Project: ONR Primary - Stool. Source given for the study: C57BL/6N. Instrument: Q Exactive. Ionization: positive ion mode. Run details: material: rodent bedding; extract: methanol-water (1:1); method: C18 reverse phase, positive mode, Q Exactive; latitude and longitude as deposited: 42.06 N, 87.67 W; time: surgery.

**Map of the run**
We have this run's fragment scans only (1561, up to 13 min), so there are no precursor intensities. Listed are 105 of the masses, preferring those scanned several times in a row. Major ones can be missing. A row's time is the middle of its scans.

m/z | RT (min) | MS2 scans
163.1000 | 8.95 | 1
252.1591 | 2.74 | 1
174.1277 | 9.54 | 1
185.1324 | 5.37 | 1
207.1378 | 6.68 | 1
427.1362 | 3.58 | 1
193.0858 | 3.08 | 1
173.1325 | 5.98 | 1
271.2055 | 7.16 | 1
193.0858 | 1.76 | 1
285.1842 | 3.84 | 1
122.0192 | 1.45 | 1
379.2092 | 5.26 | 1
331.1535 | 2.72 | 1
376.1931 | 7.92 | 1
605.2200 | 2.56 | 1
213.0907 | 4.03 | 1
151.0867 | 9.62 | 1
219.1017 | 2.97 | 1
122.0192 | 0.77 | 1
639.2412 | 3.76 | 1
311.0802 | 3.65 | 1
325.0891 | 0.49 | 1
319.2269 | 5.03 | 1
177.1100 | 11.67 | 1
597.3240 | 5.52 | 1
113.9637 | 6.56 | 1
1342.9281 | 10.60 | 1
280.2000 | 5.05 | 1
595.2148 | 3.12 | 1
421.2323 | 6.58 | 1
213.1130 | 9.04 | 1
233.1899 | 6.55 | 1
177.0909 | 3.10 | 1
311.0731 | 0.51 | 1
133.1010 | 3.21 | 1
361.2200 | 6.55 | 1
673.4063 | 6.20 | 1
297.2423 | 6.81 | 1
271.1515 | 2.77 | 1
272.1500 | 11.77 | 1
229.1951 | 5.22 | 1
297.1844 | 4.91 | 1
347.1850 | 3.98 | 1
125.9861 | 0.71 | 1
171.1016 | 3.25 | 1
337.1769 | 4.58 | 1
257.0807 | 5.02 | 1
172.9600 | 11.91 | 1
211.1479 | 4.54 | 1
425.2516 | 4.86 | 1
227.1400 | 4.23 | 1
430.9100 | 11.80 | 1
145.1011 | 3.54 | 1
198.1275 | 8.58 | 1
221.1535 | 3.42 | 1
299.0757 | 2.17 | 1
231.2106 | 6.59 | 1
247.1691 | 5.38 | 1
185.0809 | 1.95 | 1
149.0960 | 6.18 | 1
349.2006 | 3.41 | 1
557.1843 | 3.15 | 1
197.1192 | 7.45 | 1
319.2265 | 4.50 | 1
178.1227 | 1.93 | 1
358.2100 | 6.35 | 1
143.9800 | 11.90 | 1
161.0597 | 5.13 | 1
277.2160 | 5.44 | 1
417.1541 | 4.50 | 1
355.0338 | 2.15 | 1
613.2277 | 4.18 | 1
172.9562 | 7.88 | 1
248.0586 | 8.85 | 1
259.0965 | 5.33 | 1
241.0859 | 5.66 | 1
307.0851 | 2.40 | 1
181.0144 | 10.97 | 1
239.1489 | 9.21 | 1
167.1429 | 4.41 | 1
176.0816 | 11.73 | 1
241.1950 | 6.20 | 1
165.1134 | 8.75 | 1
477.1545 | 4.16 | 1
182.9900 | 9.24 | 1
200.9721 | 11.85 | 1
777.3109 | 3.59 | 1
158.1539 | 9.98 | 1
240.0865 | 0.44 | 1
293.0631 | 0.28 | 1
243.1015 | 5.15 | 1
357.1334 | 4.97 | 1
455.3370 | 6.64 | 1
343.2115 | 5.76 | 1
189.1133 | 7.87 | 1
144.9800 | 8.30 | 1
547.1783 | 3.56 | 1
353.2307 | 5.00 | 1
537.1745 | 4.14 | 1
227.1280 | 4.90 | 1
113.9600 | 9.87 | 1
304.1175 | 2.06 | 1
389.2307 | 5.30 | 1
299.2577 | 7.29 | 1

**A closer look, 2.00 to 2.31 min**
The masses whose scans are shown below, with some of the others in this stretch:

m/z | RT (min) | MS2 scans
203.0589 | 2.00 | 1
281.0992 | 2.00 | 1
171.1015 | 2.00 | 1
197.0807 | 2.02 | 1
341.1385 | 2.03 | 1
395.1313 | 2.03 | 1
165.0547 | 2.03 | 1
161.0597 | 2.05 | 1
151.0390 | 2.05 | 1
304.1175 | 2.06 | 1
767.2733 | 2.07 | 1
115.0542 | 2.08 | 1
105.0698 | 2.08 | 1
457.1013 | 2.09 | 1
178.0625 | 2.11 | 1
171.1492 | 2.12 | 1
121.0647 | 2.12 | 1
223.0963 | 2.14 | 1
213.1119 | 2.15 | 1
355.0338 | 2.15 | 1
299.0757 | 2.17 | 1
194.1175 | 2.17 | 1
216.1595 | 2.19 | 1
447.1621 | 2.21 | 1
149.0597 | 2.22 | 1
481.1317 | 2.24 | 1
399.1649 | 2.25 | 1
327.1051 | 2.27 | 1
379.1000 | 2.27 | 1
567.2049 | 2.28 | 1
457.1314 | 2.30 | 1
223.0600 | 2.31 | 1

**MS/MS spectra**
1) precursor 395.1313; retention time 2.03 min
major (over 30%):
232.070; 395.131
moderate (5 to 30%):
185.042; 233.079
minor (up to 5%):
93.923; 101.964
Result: Syringin, COc1cc(C=CCO)cc(OC)c1OC1OC(CO)C(O)C(O)C1O or a close isomer (C17H24O9, [M+Na]+). Confidence 0.90. Likely class: Organooxygen compounds.
Assigned peaks: 185.042 C6H10NaO5+; 232.070 C11H13NaO4+•; 233.079 C11H14NaO4+; 395.131 precursor

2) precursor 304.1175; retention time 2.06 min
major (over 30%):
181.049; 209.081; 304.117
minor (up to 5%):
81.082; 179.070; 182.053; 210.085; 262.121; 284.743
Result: Formula candidates: C16H18NO5+ 0.87. If right, neutral C16H17NO5, [M+H]+. Assuming C16H18NO5+: peaks explained: 209.081 C11H13O4+, 181.049 C9H9O4+.

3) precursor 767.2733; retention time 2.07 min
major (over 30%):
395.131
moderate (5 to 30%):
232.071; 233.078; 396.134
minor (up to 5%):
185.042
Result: Elutes with scan 1, and together they fit one molecule, C17H24O9, as [M+Na]+ there and [2M+Na]+ here. So this ion is probably C34H48NaO18+.
Assigned peaks: 232.071 C11H13NaO4+•; 233.078 C11H14NaO4+; 395.131 C17H24NaO9+

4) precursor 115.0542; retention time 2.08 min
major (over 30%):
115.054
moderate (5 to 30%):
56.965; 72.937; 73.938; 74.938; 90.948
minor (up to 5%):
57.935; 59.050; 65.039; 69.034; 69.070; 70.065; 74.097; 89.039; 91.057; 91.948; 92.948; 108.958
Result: Composition C9H7+; not identified further. May be an in-source fragment.

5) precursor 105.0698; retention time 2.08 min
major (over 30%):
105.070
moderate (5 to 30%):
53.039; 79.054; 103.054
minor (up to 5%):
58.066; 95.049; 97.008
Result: Composition C8H9+; not identified further.

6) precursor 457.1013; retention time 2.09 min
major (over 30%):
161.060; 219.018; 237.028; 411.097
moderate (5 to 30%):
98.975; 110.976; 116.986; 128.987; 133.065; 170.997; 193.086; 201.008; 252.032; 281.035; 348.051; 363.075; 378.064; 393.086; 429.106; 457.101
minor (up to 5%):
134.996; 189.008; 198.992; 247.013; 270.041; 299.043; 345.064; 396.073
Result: Likely calcium adduct ion: CaC18H25O11+. Confidence 0.60.

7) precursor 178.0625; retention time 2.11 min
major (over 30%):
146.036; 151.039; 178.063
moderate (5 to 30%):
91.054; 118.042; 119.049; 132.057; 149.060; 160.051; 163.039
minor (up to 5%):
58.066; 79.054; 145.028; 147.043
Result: Likely calcium adduct ion: CaC4H14N2O3+. Confidence 0.66.

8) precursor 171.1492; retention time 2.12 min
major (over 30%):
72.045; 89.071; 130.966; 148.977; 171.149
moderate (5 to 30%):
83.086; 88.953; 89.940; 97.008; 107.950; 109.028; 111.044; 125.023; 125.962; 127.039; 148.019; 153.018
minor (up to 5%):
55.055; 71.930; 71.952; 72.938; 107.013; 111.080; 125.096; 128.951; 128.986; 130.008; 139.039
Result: Best ion formula, uncertain: C9H19N2O+. Much of the strong signal is not assigned to this ion.

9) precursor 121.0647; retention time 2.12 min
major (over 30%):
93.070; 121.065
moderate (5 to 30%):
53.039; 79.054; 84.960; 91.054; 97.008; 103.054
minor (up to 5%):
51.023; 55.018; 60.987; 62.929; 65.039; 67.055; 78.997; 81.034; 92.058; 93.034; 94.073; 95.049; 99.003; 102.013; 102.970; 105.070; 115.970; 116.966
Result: Composition C8H9O+; not identified further. Confidence 1.00.
Assigned peaks: 53.039 C4H5+; 55.018 C3H3O+; 65.039 C5H5+; 67.055 C5H7+; 79.054 C6H7+; 91.054 C7H7+; 93.070 C7H9+; 95.049 C6H7O+; 103.054 C8H7+; 121.065 precursor

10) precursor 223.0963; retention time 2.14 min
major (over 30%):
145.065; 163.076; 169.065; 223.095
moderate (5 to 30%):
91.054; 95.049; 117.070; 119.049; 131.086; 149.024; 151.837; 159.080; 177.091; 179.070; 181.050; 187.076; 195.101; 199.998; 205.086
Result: Likely formula C12H14O4 ([M+H]+, ion C12H15O4+). Confidence 0.91.
Assigned peaks: 91.054 C7H7+; 95.049 C6H7O+; 117.070 C9H9+; 119.049 C8H7O+; 131.086 C10H11+; 145.065 C10H9O+; 149.024 C8H5O3+; 159.080 C11H11O+; 163.076 C10H11O2+; 169.065 C12H9O+; 177.091 C11H13O2+; 179.070 C10H11O3+; 181.050 C9H9O4+; 187.076 C12H11O2+; 195.101 C11H15O3+; 205.086 C12H13O3+; 223.095 precursor

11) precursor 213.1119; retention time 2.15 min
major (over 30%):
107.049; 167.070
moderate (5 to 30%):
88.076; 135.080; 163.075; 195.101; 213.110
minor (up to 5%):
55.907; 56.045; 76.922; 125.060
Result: [M+H]+ of C11H16O4; best candidate, uncertain: 4-(3-hydroxypropyl)-2,6-dimethoxyphenol, COc1cc(CCCO)cc(OC)c1O. Confidence 0.68. Likely class: Phenols.
Possible structures for C11H16O4 [M+H]+ (probability): 4-(3-hydroxypropyl)-2,6-dimethoxyphenol, COc1cc(CCCO)cc(OC)c1O 0.68; none of these 0.32
Assigned peaks: 107.049 C7H7O+; 125.060 C7H9O2+; 135.080 C9H11O+; 163.075 C10H11O2+; 167.070 C9H11O3+; 195.101 C11H15O3+; 213.110 precursor

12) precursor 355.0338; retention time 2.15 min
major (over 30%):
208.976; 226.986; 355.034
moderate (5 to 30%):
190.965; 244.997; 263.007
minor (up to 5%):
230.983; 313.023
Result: Reads as metal adduct ion. Confidence 0.71.

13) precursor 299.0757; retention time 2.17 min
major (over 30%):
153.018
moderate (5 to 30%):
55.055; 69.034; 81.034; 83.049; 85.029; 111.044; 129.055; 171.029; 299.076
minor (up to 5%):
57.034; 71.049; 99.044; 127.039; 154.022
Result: C13H15O8+ fits the precursor's mass; [M+H]+ of C13H14O8. Structure not assigned.
Assigned peaks: 55.055 C4H7+; 57.034 C3H5O+; 69.034 C4H5O+; 81.034 C5H5O+; 83.049 C5H7O+; 85.029 C4H5O2+; 111.044 C6H7O2+; 129.055 C6H9O3+; 153.018 C7H5O4+; 171.029 C7H7O5+; 299.076 precursor

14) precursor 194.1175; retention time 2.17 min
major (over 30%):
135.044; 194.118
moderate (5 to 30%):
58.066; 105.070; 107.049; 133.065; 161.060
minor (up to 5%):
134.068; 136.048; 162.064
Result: Tentatively (4-carboxyphenyl)methyl-trimethylazanium, C[N+](C)(C)Cc1ccc(C(=O)O)cc1 or a related isomer (C11H16NO2, [M]+). Confidence 0.51.
Possible structures for C11H16NO2 [M]+ (probability): (4-carboxyphenyl)methyl-trimethylazanium, C[N+](C)(C)Cc1ccc(C(=O)O)cc1 0.48; (3-carboxyphenyl)methyl-trimethylazanium, C[N+](C)(C)Cc1cccc(C(=O)O)c1 0.06; none of these 0.46
Assigned peaks: 58.066 C3H8N+; 105.070 C8H9+; 107.049 C7H7O+; 133.065 C9H9O+; 135.044 C8H7O2+; 194.118 precursor

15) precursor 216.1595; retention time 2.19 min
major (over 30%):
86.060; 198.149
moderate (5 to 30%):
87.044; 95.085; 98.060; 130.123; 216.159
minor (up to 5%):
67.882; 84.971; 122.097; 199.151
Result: Likely formula C11H21NO3 ([M+H]+, ion C11H22NO3+). Confidence 0.93. Likely class: Carboxylic acids and derivatives.
Assigned peaks: 86.060 C4H8NO+; 87.044 C4H7O2+; 95.085 C7H11+; 98.060 C5H8NO+; 130.123 C7H16NO+; 198.149 C11H20NO2+; 216.159 precursor

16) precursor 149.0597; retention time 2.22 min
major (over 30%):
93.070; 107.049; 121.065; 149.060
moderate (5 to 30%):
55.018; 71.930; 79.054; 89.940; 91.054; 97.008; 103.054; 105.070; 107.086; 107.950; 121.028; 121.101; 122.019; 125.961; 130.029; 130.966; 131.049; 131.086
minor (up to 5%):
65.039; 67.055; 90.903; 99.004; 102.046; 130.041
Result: Composition C9H9O2+; not identified further. Confidence 1.00.
Assigned peaks: 55.018 C3H3O+; 67.055 C5H7+; 79.054 C6H7+; 91.054 C7H7+; 93.070 C7H9+; 103.054 C8H7+; 105.070 C8H9+; 107.049 C7H7O+; 121.028 C7H5O2+; 121.065 C8H9O+; 131.049 C9H7O+; 149.060 precursor

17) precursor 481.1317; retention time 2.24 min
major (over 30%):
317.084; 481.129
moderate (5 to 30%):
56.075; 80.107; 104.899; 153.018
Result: Formula candidates: C20H26NaO12+ 0.59. If right, neutral C20H26O12, [M+Na]+. Assuming C20H26NaO12+: assigned product ions: 317.084 C11H18NaO9+, 153.018 C7H5O4+.

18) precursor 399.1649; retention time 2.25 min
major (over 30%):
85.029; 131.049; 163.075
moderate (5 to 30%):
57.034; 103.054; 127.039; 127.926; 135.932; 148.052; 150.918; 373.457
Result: Composition C19H27O9+; not identified further. Confidence 1.00.
Assigned peaks: 57.034 C3H5O+; 85.029 C4H5O2+; 103.054 C8H7+; 127.039 C6H7O3+; 131.049 C9H7O+; 163.075 C10H11O2+

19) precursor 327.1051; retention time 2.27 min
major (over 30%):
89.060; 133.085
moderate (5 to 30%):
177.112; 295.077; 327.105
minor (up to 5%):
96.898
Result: Formula candidates: C13H20NaO8+ 0.27. By mass alone: 133.085 C6H13O3+, 89.060 C4H9O2+. Often a marker: 133.085 (polyethylene glycol unit), 89.060 (polyethylene glycol unit); isomers are possible.

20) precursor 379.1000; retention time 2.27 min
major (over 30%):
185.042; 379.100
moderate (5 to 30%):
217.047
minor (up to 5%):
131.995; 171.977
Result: Likely formula C16H20O9 ([M+Na]+, ion C16H20NaO9+). Confidence 0.88.
Assigned peaks: 185.042 C6H10NaO5+; 217.047 C10H10NaO4+; 379.100 precursor

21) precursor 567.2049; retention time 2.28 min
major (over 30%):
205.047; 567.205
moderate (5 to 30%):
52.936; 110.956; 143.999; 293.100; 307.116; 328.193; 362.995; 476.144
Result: Likely formula C25H36O13 ([M+Na]+, ion C25H36NaO13+). Confidence 0.92.
Assigned peaks: 205.047 C9H10NaO4+; 293.100 C13H18NaO6+; 307.116 C14H20NaO6+; 567.205 precursor

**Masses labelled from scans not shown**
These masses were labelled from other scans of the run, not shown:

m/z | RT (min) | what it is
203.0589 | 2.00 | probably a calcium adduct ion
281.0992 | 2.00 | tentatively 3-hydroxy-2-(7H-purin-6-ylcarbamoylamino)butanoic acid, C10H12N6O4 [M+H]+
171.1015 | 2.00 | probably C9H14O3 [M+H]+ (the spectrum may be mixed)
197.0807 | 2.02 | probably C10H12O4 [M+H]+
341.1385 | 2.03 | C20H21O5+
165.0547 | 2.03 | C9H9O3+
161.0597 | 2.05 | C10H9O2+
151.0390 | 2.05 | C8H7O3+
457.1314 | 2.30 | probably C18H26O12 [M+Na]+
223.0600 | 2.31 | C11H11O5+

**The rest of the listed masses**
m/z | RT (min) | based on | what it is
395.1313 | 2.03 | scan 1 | Syringin or an isomer, C17H24O9 [M+Na]+
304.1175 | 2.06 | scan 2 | unknown
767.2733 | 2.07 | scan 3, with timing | probably [2M+Na]+ of the molecule that gives 395.1313 (Syringin or an isomer)
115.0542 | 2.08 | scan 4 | probably C9H7+
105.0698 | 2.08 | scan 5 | probably C8H9+
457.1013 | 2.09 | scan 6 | probably a calcium adduct ion
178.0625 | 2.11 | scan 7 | probably a calcium adduct ion
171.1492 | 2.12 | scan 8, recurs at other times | tentatively C9H19N2O+ (the spectrum may be mixed) (perhaps background, or a peak's tail)
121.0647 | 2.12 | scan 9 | C8H9O+
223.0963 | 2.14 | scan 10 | probably C12H14O4 [M+H]+
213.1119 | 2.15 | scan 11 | tentatively 4-(3-hydroxypropyl)-2,6-dimethoxyphenol, C11H16O4 [M+H]+
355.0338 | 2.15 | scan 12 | probably a metal adduct ion
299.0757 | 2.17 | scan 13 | probably C13H14O8 [M+H]+
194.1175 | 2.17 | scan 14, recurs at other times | tentatively (4-carboxyphenyl)methyl-trimethylazanium or an isomer, C11H16NO2 [M]+, usually a lab contaminant (perhaps background, or a peak's tail)
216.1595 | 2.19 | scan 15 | probably C11H21NO3 [M+H]+
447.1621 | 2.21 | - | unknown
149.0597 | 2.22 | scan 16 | C9H9O2+
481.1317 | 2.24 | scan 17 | unknown
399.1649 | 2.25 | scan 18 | C19H27O9+
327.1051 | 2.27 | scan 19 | unknown
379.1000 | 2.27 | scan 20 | probably C16H20O9 [M+Na]+
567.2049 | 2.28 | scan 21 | probably C25H36O13 [M+Na]+

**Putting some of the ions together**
- At 2.03 min, 2 masses probably come from one molecule, Syringin or an isomer (C17H24O9): 395.1313 [M+Na]+ and 767.2733 [2M+Na]+.